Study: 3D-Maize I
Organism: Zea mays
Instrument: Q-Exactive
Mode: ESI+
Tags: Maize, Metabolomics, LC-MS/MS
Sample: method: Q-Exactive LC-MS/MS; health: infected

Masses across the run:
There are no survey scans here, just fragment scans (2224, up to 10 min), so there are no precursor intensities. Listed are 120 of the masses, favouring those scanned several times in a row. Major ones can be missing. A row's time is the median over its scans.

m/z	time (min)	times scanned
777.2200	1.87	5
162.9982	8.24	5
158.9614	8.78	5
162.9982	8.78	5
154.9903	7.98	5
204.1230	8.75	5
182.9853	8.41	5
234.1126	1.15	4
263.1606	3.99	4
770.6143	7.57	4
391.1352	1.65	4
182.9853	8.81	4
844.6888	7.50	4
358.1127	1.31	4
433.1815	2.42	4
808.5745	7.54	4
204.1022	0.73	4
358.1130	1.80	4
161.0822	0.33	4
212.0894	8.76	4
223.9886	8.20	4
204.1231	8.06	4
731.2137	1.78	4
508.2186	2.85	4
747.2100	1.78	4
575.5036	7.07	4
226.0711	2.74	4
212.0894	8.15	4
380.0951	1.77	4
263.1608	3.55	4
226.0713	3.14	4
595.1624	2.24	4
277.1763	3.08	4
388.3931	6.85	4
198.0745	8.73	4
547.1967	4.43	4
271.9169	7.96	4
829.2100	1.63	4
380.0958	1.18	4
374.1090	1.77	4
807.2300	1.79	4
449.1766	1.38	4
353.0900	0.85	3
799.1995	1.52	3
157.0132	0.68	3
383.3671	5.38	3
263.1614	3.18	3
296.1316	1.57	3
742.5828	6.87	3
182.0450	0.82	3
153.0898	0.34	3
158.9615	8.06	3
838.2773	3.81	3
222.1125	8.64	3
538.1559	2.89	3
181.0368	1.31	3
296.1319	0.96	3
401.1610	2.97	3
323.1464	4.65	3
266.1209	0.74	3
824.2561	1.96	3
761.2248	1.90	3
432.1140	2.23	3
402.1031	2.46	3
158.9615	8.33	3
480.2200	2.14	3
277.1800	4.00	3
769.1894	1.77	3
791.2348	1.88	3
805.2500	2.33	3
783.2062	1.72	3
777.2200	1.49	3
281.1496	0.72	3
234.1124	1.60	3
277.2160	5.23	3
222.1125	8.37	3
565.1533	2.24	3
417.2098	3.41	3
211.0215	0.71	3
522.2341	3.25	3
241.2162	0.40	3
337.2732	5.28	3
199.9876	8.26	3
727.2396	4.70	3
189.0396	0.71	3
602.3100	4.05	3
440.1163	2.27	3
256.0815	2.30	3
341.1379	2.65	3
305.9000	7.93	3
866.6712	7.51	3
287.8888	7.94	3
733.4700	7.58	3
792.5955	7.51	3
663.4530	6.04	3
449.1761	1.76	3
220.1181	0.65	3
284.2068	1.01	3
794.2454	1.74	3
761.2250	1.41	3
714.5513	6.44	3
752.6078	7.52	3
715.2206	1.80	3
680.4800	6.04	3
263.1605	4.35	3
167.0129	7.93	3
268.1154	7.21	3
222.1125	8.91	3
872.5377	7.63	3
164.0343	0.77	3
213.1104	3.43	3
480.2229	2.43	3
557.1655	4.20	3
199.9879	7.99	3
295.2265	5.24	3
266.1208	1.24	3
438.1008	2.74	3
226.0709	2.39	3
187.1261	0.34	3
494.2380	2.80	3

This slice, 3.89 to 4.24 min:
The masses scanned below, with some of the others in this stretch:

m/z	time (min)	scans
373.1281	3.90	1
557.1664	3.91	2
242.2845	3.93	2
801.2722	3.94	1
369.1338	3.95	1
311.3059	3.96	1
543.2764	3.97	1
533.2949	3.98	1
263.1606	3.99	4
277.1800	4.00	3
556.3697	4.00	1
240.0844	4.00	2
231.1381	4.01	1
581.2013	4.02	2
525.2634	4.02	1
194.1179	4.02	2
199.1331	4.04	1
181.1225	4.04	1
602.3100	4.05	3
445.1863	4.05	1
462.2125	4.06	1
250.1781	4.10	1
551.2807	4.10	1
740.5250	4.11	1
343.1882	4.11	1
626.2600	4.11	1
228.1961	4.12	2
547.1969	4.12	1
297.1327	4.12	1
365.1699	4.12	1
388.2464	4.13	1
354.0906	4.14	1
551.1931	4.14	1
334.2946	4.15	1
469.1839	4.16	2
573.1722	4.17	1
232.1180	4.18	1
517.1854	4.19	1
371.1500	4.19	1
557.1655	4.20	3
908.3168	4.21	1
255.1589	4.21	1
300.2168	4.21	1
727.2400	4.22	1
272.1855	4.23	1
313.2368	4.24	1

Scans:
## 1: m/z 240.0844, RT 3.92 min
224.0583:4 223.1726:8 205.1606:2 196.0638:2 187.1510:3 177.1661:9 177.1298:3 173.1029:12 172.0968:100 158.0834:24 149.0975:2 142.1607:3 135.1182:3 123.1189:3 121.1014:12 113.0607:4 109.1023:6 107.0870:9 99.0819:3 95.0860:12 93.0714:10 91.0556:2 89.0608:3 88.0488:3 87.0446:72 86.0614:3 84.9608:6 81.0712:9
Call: C9H15NNaO5+; most likely C9H15NO5 as [M+Na]+. No structure assigned. Class: Carboxylic acids and derivatives. This ion alone may not settle the call.

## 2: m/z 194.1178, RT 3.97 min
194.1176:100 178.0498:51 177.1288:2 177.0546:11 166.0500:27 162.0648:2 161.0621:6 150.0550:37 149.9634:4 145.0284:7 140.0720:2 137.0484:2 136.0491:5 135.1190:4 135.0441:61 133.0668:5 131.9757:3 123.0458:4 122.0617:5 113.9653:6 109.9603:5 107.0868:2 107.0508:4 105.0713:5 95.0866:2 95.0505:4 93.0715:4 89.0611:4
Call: Neutral losses: C3H9N to 135.0441. Composition C11H16NO2+; not identified further. This scan alone may not settle the call.

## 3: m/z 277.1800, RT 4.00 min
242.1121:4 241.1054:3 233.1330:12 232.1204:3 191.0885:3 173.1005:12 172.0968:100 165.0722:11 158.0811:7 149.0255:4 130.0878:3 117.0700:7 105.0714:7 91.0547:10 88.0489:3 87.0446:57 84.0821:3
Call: Tentative composition C17H25O3+. The call may need more than this one scan. Some main peaks are unassigned, so the spectrum may be mixed.

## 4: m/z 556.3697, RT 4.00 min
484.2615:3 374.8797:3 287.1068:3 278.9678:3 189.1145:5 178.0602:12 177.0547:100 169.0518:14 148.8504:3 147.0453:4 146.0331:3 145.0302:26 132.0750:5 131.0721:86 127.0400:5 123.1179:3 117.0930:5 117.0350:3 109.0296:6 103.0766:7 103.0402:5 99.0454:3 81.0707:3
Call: Tentative composition C26H54NO11+. The call may need more than this one scan.

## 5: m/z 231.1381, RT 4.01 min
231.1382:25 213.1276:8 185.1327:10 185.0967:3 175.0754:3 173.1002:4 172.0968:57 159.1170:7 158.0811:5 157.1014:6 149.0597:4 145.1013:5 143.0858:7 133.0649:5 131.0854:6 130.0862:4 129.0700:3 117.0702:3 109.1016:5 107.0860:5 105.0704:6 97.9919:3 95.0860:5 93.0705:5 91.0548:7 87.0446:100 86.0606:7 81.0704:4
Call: Composition C15H19O2+; not identified further.
Chance of each structure: Dehydrocostus lactone, C=C1C(=O)OC2C1CCC(=C)C1CCC(=C)C12 as [M+H]+ (8%) | Atractylenolide III, C=C1CCCC2(C)CC3(O)OC(=O)C(C)=C3CC12 as [M+H-H2O]+ (4%) | C=C1C(=O)OC2C1CCC1(C)C3CC3C(=C)C21 as [M+H]+ (3%) | not listed (85%)

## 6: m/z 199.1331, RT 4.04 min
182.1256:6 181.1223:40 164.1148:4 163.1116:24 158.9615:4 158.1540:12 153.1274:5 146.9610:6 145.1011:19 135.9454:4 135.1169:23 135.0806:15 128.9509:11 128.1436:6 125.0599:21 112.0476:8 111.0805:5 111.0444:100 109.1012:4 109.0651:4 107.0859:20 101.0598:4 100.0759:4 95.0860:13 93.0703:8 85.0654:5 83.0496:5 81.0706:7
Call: Composition C11H19O3+; not identified further.

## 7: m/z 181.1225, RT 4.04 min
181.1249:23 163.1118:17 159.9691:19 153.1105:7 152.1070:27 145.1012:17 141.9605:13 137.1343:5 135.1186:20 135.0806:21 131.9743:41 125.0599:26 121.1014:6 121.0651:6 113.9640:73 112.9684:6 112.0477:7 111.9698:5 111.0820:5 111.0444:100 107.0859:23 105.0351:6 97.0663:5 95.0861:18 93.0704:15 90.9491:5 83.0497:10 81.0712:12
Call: Neutral losses: H2O to 163.1118, 2 H2O to 145.1012, C2H6O to 135.0806, C4H8 to 125.0599. C11H17O2+; most likely C11H16O2 as [M+H]+. No structure assigned.

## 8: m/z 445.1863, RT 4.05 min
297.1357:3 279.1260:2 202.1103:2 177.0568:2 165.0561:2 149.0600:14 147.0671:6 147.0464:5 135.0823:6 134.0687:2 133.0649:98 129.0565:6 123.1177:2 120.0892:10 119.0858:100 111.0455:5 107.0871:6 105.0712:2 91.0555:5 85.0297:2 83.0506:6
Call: C24H29O8+; most likely C24H28O8 as [M+H]+. No structure assigned. This scan alone may not settle the call.

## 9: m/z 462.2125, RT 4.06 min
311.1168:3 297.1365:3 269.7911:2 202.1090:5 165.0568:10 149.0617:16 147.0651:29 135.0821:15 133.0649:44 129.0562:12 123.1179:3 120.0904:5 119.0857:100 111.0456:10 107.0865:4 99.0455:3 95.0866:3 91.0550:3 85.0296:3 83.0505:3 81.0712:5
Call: Elutes with scan 8, and together they fit one molecule, C24H28O8, as [M+H]+ there and [M+NH4]+ here. The ion is then C24H32NO8+.

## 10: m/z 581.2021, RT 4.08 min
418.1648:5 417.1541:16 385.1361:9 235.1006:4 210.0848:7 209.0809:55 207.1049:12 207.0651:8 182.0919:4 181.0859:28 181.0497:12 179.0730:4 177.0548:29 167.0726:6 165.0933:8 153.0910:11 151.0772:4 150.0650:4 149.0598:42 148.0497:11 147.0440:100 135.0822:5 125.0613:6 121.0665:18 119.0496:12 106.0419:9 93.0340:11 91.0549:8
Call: Tentative composition C31H33O11+.

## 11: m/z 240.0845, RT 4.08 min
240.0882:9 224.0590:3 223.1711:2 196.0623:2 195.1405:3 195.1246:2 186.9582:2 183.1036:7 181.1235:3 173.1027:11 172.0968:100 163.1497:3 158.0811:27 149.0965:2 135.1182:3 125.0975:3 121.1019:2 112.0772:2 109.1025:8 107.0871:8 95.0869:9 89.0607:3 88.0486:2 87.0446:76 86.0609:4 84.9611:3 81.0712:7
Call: C9H15NNaO5+; most likely C9H15NO5 as [M+Na]+. No structure assigned. This ion alone may not settle the call.

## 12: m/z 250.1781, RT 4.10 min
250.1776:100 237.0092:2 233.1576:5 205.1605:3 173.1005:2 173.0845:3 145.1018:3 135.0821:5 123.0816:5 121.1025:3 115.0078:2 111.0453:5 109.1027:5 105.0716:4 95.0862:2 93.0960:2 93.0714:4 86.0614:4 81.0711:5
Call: Composition C13H25NNaO2+; not identified further. This ion alone may not settle the call.

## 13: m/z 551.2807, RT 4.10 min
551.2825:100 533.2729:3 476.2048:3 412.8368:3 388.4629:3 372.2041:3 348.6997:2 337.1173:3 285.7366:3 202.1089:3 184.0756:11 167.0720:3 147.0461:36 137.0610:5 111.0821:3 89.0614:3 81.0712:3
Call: Tentative composition C27H44NaO10+. This ion alone may not settle the call.

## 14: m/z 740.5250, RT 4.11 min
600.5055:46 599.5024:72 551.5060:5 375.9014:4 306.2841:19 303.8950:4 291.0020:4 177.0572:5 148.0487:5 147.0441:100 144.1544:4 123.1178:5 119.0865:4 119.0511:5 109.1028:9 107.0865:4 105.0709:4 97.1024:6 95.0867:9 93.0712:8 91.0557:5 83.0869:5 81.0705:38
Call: [M+H]+ of PE 36:4, C41H74NO8P (rule-based lipid annotation). Sum composition; the individual chains are not resolved.

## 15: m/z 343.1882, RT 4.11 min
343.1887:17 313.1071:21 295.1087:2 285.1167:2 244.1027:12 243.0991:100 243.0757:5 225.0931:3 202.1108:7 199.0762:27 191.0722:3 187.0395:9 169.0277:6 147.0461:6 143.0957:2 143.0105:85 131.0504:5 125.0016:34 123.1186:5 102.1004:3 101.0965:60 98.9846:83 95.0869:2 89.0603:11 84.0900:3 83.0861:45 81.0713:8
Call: Assigned ions: 243.0991 C8H20O6P+, 143.0105 C2H8O5P+. Tentatively bis(2-butoxyethyl) 2-hydroxyethyl phosphate, CCCCOCCOP(=O)(OCCO)OCCOCCCC (C14H31O7P, [M+H]+).
Chance of each structure for C14H31O7P [M+H]+: bis(2-butoxyethyl) 2-hydroxyethyl phosphate, CCCCOCCOP(=O)(OCCO)OCCOCCCC (62%) | CCCCOCCOCCOP(=O)(O)OCCOCCCC (in silico) (5%) | not listed (33%)

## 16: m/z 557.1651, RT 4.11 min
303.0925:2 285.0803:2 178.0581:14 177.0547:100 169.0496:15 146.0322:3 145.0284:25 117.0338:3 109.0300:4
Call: Fragment formulas: 177.0547 C10H9O3+, 169.0496 C8H9O4+, 145.0284 C9H5O2+. Composition C28H29O12+; not identified further.

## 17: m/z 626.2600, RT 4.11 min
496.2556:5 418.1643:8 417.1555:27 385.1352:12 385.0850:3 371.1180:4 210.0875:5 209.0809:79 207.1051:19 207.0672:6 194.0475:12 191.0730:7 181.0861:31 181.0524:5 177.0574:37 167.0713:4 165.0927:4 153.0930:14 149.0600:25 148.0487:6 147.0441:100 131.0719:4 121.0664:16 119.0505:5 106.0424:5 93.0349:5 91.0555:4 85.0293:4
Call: Fragment formulas: 418.1643 C25H24NO5+, 417.1555 C22H25O8+, 209.0809 C11H13O4+, 181.0861 C10H13O3+, 149.0600 C9H9O2+, 147.0441 C9H7O2+. Tentative composition C33H40NO11+.

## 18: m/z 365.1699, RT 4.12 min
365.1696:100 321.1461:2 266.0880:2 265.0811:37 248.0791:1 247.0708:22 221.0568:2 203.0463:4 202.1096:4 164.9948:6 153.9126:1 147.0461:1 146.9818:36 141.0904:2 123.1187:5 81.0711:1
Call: Comes out with scan 15, and the two masses fit one molecule, C14H31O7P, as [M+H]+ there and [M+Na]+ here. [M+Na]+ of C14H31O7P, probably bis(2-butoxyethyl) 2-hydroxyethyl phosphate, CCCCOCCOP(=O)(OCCO)OCCOCCCC.
Chance of each structure for C14H31O7P [M+Na]+: bis(2-butoxyethyl) 2-hydroxyethyl phosphate, CCCCOCCOP(=O)(OCCO)OCCOCCCC (74%) | not listed (26%)

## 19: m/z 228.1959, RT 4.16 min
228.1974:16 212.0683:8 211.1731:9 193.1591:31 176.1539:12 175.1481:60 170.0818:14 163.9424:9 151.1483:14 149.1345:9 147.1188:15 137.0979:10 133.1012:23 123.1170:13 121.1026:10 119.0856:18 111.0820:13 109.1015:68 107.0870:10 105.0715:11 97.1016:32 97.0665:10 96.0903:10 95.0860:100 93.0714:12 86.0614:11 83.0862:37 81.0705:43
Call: Assigned product ions: 175.1481 C13H19+, 109.1015 C8H13+, 97.1016 C7H13+, 95.0860 C7H11+, 83.0862 C6H11+, 81.0705 C6H9+. Composition C13H26NO2+; not identified further. Class: Fatty Acyls.

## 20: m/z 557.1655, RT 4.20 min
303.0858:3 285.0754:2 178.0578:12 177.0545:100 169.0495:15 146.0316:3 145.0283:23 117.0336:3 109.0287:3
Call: Composition C28H29O12+; not identified further.

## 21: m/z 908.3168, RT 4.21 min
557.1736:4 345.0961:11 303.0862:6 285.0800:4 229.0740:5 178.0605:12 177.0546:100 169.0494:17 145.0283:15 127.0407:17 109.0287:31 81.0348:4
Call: C42H54NO21+; most likely C42H50O21 as [M+NH4]+. No structure assigned. Class: Carboxylic acids and derivatives.

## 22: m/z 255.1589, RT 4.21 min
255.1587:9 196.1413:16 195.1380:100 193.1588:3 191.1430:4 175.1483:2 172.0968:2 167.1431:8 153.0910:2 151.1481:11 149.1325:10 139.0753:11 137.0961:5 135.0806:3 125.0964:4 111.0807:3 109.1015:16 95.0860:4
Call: Composition C14H23O4+; not identified further.

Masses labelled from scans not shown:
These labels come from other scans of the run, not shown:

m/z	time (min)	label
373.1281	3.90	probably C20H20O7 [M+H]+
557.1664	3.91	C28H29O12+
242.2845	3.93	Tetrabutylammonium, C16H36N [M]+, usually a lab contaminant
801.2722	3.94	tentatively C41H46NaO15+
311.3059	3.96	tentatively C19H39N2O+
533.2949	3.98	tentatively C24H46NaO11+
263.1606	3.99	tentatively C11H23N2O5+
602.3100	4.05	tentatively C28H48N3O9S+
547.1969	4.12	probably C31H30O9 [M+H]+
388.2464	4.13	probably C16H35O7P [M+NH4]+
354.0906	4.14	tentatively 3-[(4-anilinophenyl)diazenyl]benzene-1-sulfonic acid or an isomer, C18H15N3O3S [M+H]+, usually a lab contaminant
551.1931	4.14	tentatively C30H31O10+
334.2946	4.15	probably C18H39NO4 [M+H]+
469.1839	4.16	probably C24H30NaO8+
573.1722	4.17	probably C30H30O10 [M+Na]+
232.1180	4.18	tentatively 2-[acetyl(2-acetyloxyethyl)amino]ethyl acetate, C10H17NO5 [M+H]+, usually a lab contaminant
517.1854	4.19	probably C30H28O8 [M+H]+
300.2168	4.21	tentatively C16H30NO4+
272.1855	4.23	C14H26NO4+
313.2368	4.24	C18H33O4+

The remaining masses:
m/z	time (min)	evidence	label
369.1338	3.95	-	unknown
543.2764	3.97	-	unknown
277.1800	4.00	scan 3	tentatively C17H25O3+ (the spectrum may be mixed)
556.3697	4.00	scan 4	tentatively C26H54NO11+
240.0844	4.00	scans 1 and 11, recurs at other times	probably C9H15NO5 [M+Na]+ (perhaps background, or a peak's tail)
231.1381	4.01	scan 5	C15H19O2+
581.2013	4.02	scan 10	tentatively C31H33O11+
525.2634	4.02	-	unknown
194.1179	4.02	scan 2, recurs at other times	probably C11H16NO2+ (perhaps background, or a peak's tail)
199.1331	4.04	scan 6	C11H19O3+
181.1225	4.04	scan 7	probably C11H16O2 [M+H]+
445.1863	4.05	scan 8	probably C24H28O8 [M+H]+
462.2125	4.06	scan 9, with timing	probably [M+NH4]+ of the molecule that gives 445.1863 (C24H28O8)
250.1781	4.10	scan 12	probably C13H25NNaO2+
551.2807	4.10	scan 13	tentatively C27H44NaO10+
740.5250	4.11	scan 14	PE 36:4, C41H74NO8P [M+H]+
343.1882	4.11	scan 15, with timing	probably [M+H]+ of the molecule that gives 365.1699 (likely bis(2-butoxyethyl) 2-hydroxyethyl phosphate), usually a lab contaminant
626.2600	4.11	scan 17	tentatively C33H40NO11+
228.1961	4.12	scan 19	C13H26NO2+
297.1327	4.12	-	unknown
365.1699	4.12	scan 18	likely bis(2-butoxyethyl) 2-hydroxyethyl phosphate, C14H31O7P [M+Na]+, usually a lab contaminant
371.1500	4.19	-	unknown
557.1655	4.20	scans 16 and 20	C28H29O12+
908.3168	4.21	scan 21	probably C42H50O21 [M+NH4]+
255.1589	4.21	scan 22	C14H23O4+
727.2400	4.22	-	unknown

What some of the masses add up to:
- At 4.05 min, 2 masses probably come from one molecule, C24H28O8: 445.1863 [M+H]+ and 462.2125 [M+NH4]+.
- At 4.12 min, 2 masses probably come from one molecule, likely bis(2-butoxyethyl) 2-hydroxyethyl phosphate (C14H31O7P), usually a lab contaminant: 365.1699 [M+Na]+ and 343.1882 [M+H]+.